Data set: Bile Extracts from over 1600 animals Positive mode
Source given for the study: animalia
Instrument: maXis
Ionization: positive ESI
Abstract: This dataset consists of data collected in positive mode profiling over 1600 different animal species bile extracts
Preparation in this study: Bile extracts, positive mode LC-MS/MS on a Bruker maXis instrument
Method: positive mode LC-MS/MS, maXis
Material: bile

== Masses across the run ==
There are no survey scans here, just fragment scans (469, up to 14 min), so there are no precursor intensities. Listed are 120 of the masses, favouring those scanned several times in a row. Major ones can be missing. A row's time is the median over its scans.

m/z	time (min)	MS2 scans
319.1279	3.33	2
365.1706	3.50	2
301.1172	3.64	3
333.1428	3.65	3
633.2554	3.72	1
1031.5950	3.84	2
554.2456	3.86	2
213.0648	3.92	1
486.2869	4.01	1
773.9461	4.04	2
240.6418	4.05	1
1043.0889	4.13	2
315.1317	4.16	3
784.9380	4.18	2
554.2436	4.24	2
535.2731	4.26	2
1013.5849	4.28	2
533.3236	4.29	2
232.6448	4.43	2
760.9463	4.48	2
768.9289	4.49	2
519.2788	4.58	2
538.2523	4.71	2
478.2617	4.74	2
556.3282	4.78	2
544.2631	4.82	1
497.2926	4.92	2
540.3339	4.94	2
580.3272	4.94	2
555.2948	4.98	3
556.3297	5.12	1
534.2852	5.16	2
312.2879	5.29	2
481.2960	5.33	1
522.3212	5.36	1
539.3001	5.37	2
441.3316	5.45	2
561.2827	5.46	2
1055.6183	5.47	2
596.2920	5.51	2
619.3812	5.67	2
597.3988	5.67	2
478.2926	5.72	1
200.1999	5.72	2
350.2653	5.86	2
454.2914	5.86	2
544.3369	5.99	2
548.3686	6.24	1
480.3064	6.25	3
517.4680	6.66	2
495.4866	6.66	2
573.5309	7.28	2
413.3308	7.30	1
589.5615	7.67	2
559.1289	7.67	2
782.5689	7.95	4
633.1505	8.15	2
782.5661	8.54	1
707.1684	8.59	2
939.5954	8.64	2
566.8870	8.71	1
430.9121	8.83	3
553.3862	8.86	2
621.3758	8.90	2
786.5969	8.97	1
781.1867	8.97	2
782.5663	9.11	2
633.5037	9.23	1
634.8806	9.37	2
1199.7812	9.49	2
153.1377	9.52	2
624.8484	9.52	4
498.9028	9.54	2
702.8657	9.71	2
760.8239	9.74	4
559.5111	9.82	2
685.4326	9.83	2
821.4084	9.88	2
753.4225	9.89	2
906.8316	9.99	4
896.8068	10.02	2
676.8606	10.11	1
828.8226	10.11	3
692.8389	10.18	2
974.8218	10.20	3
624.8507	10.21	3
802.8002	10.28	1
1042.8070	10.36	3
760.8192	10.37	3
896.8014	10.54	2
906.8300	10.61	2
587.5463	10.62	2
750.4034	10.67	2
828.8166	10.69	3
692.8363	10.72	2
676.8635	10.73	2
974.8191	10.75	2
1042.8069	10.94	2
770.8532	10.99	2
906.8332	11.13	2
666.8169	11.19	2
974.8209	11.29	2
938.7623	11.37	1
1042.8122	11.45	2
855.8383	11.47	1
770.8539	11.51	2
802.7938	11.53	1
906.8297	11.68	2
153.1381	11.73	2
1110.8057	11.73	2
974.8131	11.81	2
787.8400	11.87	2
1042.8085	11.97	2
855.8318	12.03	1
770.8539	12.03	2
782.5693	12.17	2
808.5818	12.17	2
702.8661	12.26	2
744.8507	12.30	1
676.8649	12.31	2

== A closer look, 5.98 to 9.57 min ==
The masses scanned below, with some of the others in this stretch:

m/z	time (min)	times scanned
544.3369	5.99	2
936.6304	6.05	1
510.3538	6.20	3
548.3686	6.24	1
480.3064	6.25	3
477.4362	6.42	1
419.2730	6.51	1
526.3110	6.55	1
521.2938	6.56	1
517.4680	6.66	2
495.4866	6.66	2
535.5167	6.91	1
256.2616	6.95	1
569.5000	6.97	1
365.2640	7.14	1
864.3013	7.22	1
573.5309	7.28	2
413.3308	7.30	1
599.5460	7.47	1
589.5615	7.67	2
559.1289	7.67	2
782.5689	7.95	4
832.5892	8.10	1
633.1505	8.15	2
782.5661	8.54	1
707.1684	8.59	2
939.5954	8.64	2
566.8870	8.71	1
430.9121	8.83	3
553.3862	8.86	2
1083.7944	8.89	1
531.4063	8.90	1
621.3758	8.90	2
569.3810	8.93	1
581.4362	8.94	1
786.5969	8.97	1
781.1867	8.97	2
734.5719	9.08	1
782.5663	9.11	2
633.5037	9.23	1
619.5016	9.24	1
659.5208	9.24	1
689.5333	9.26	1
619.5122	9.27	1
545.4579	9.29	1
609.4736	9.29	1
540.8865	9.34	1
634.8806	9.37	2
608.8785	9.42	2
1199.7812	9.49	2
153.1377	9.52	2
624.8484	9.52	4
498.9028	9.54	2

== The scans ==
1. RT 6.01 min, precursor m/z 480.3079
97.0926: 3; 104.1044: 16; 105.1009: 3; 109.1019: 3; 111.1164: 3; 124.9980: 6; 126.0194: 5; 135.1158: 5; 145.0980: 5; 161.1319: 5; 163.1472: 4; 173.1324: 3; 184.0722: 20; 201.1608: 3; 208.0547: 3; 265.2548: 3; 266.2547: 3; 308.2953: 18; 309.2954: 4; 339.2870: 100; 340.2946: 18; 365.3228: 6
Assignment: Ion formula C23H47NO7P+; adduct and structure open. Confidence 1.00.
Peak formulas, by exact mass:
- 339.2870 = C21H39O3+
- 308.2953 = C20H38NO+
- 184.0722 = C5H15NO4P+
- 161.1319 = C12H17+
- 135.1158 = C10H15+

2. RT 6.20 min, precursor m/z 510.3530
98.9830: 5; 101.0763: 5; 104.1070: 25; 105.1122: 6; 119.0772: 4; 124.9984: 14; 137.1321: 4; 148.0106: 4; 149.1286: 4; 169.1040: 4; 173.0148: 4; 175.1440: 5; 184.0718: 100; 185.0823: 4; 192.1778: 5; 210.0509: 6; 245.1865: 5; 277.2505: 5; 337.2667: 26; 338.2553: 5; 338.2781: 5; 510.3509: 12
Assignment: Level 3: LPC 17:0 | C25H52NO7P | [M+H]+.
Peak formulas, by exact mass:
- 510.3509 = precursor
- 338.2781 = C17H41NO3P+
- 277.2505 = C19H33O+
- 210.0509 = C6H13NO5P+
- 184.0718 = C5H15NO4P+
- 137.1321 = C10H17+
- 124.9984 = C2H6O4P+
- 104.1070 = C5H14NO+
- 98.9830 = H4O4P+

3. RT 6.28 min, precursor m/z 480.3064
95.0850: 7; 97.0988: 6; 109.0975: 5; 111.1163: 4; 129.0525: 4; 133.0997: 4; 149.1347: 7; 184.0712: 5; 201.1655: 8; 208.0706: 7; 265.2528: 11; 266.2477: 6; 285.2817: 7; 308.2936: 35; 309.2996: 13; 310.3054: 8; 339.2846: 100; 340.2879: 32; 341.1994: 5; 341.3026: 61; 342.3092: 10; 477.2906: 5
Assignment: lysophosphatidylethanolamine; LPE 18:1; C23H46NO7P; [M+H]+.
Peak formulas, by exact mass:
- 341.3026 = C21H41O3+
- 308.2936 = C20H38NO+
- 266.2477 = C17H32NO+
- 265.2528 = C18H33O+
- 133.0997 = C10H13+
- 111.1163 = C8H15+
- 95.0850 = C7H11+

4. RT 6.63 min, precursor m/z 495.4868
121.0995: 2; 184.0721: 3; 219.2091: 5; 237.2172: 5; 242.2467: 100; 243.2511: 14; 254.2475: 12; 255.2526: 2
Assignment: Ranked ion formulas (unconfirmed): C31H63N2O2+ 0.44. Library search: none.

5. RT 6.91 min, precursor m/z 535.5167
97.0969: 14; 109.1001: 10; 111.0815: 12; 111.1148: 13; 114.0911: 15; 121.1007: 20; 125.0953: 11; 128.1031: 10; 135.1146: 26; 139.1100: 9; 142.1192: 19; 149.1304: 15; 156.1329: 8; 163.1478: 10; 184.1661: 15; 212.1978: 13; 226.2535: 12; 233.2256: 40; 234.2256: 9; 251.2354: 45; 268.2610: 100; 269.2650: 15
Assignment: Ion formula C34H67N2O2+; adduct and structure open. Confidence 0.94. Likely class: Fatty Acyls.
Peak formulas, by exact mass:
- 268.2610 = C17H34NO+
- 251.2354 = C17H31O+
- 233.2256 = C17H29+
- 226.2535 = C15H32N+
- 163.1478 = C12H19+
- 139.1100 = C9H15O+
- 125.0953 = C8H13O+
- 121.1007 = C9H13+
- 114.0911 = C6H12NO+
- 109.1001 = C8H13+

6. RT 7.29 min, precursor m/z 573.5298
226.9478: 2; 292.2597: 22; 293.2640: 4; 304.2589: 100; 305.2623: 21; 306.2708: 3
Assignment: C35H70N2NaO2+; most likely C35H70N2O2 as [M+Na]+. No structure assigned. Another ion of the same compound would help confirm this. Confidence 0.78.
Peak formulas, by exact mass:
- 304.2589 = C18H35NNaO+
- 292.2597 = C17H35NNaO+

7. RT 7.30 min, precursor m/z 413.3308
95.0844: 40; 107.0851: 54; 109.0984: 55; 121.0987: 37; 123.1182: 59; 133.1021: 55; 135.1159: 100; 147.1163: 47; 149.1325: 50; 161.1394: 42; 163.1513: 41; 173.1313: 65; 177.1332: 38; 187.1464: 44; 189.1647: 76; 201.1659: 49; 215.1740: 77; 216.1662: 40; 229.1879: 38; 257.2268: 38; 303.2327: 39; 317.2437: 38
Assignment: Fragments with one fitting formula: 161.1394 C6H17N4O+, 149.1325 C11H17+, 147.1163 C11H15+, 135.1159 C10H15+, 107.0851 C8H11+. No formula scored well. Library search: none.

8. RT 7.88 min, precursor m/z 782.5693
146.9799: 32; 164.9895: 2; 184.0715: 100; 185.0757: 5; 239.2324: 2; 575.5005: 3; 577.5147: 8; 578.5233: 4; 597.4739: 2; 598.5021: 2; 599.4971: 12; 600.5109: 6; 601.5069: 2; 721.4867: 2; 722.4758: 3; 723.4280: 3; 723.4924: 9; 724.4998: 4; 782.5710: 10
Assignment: Ion formula C42H82NNaO8P+; adduct and structure open. Confidence 0.97. Likely class: Glycerophospholipids.
Peak formulas, by exact mass:
- 782.5710 = precursor
- 723.4924 = C39H73NaO8P+ (loss of C3H9N)
- 146.9799 = C2H5NaO4P+

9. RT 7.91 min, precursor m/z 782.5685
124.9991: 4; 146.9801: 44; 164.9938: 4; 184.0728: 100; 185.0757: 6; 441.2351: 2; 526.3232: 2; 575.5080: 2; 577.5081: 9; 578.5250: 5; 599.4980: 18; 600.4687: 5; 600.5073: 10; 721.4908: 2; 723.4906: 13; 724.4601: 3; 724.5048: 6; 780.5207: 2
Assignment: Ion formula C42H82NNaO8P+; adduct and structure open. Confidence 0.97. Likely class: Glycerophospholipids.
Peak formulas, by exact mass:
- 723.4906 = C39H73NaO8P+ (loss of C3H9N)
- 146.9801 = C2H5NaO4P+

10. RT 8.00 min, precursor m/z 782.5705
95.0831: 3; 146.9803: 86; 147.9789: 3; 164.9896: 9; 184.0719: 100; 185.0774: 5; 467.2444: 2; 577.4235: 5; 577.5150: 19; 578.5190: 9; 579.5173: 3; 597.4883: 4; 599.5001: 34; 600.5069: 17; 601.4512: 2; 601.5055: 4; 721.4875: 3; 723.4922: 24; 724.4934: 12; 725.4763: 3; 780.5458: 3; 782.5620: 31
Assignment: Ion formula C42H82NNaO8P+; adduct and structure open. Confidence 1.00.
Peak formulas, by exact mass:
- 782.5620 = precursor
- 723.4922 = C39H73NaO8P+ (loss of C3H9N)
- 577.4235 = C31H62O7P+
- 146.9803 = C2H5NaO4P+

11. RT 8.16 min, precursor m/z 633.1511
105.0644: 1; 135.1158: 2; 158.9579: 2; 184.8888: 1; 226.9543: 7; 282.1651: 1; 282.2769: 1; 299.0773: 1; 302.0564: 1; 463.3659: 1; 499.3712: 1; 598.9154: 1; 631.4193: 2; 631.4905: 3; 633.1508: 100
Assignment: Reads as siloxane background ion. A better scan would help confirm this. Confidence 0.82.

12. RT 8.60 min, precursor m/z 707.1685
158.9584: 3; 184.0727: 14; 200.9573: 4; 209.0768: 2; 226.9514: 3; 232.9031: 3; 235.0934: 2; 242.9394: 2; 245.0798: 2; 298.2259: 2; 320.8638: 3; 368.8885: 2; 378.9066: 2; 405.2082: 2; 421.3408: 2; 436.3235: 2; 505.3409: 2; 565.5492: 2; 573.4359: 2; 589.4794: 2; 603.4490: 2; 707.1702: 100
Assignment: Reads as siloxane background ion. A better scan would help confirm this. Confidence 0.93.

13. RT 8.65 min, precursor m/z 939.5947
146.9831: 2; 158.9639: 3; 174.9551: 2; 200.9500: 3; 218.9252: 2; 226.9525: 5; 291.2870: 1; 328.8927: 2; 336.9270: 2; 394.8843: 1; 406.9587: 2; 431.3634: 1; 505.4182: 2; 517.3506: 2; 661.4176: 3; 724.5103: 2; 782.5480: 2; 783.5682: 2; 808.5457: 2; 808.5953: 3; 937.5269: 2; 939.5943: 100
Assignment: Tentative composition C51H88O13P+. A better scan would help confirm this.

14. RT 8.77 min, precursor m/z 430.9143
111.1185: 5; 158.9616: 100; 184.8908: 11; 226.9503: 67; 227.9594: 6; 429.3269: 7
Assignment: Reads as salt cluster ion. Confidence 0.95.

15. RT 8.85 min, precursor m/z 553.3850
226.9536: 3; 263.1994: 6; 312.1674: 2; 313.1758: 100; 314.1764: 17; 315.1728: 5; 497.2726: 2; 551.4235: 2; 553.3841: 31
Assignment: Tentative composition C30H58NaO5S+. Another ion of the same compound would help confirm this. Some main peaks are unassigned, so the spectrum may be mixed.

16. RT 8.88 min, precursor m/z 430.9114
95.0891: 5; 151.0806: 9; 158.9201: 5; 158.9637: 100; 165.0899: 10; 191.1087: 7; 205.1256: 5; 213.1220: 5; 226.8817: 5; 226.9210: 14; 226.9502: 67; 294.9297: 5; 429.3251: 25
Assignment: Reads as salt cluster ion. Confidence 0.80.

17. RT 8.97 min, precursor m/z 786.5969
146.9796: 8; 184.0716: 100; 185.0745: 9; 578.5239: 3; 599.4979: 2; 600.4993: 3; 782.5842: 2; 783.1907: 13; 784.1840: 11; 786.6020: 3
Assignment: Ion formula C44H85NO8P+; adduct and structure open. Confidence 0.99.
Peak formulas, by exact mass:
- 786.6020 = precursor
- 184.0716 = C5H15NO4P+

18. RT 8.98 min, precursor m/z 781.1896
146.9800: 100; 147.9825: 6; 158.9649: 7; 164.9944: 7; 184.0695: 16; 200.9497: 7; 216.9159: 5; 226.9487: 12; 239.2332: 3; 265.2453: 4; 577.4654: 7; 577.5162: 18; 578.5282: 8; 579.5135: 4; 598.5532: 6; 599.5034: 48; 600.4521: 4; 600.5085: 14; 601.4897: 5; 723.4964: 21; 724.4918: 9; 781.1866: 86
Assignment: Reads as siloxane background ion. A better scan would help confirm this. Confidence 0.93.

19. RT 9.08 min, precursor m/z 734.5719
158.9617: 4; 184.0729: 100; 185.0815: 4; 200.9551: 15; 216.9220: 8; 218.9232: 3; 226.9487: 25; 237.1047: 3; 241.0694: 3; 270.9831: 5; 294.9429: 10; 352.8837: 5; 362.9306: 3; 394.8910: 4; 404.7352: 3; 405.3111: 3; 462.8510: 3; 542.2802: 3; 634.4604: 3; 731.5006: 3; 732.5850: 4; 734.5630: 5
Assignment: Tentative composition C40H81NO8P+. Confidence 0.66. Likely class: Glycerophospholipids.
Peak formulas, by exact mass:
- 734.5630 = precursor
- 184.0729 = C5H15NO4P+

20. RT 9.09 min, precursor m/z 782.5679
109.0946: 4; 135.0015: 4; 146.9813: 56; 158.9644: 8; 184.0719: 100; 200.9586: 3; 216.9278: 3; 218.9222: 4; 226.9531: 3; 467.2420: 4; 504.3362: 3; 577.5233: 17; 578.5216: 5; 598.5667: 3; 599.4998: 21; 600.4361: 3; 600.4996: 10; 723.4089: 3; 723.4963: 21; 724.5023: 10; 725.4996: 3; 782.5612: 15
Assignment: Ion formula C42H82NNaO8P+; adduct and structure open. Confidence 0.97. Likely class: Glycerophospholipids.
Peak formulas, by exact mass:
- 782.5612 = precursor
- 577.5233 = C40H67NO+•
- 146.9813 = C2H5NaO4P+

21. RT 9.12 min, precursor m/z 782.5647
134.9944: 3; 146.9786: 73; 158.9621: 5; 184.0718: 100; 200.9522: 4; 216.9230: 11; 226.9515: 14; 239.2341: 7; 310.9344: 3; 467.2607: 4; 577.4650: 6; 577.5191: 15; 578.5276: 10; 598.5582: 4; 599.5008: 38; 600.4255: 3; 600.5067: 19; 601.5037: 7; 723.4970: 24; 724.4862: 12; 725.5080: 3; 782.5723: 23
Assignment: Ion formula C42H82NNaO8P+; adduct and structure open. Confidence 0.97. Likely class: Glycerophospholipids.
Peak formulas, by exact mass:
- 782.5723 = precursor
- 724.4862 = C38H72NNaO8P+ (loss of C4H10)
- 239.2341 = C16H31O+

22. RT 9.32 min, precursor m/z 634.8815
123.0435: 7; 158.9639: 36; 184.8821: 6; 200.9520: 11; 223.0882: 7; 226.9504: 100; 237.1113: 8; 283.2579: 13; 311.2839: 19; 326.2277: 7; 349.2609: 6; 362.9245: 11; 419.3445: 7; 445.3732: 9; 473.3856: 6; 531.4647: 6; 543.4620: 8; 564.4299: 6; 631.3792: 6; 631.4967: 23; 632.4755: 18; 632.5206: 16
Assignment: Reads as inorganic or metal-containing ion. A better scan would help confirm this. Confidence 0.76.

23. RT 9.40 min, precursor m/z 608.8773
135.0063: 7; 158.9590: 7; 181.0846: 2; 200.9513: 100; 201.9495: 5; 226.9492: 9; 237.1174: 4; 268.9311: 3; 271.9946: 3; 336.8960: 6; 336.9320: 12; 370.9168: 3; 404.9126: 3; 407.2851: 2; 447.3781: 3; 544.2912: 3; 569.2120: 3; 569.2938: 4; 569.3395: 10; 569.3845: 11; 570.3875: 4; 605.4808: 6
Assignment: Reads as inorganic or metal-containing ion. Confidence 0.80.

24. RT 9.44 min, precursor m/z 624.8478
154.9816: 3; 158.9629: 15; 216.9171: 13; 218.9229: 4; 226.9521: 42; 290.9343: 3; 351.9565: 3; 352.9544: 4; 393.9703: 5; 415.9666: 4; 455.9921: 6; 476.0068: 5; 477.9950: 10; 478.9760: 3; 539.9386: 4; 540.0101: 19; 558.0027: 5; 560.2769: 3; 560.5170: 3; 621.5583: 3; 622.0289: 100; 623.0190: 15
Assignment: Reads as inorganic or metal-containing ion. A better scan would help confirm this. Confidence 0.63.

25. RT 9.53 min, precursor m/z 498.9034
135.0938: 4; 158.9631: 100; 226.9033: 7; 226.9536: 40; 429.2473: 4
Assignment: Reads as salt cluster ion. A better scan would help confirm this. Confidence 0.75.

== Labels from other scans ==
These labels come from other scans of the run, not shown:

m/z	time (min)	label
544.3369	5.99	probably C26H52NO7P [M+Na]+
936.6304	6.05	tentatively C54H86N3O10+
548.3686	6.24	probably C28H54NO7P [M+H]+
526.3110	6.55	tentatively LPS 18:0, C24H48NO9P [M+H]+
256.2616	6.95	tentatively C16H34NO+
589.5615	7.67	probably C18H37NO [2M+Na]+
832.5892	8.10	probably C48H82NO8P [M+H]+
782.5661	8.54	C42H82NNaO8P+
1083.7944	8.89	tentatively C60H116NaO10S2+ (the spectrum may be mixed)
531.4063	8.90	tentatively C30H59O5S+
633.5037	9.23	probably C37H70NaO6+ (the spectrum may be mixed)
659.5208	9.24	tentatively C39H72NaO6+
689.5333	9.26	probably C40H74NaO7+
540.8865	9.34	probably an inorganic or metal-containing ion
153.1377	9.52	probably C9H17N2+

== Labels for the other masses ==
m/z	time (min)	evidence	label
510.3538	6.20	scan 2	LPC 17:0, C25H52NO7P [M+H]+
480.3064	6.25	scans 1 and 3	LPE 18:1, C23H46NO7P [M+H]+
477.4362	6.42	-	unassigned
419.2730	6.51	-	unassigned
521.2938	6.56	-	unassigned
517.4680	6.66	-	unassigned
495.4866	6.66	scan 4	unassigned
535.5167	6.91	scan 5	C34H67N2O2+
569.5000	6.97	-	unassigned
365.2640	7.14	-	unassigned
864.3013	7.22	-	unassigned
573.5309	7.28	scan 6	probably C35H70N2O2 [M+Na]+
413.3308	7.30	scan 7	unassigned
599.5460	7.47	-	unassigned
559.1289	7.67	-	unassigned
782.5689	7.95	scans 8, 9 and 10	C42H82NNaO8P+
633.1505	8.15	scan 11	probably a siloxane background ion
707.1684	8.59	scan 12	probably a siloxane background ion
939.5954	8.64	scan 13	tentatively C51H88O13P+
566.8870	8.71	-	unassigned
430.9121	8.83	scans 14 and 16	probably a salt cluster ion
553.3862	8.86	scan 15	tentatively C30H58NaO5S+ (the spectrum may be mixed)
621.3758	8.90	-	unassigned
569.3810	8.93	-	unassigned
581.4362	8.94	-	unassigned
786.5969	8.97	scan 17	C44H85NO8P+
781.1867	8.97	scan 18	probably a siloxane background ion
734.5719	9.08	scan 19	tentatively C40H81NO8P+
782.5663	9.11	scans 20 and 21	C42H82NNaO8P+
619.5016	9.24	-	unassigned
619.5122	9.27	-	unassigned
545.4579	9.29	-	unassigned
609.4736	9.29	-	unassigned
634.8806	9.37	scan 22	probably an inorganic or metal-containing ion
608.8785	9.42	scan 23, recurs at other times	probably an inorganic or metal-containing ion (perhaps background, or a peak's tail)
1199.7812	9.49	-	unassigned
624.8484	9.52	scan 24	probably an inorganic or metal-containing ion
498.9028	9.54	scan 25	probably a salt cluster ion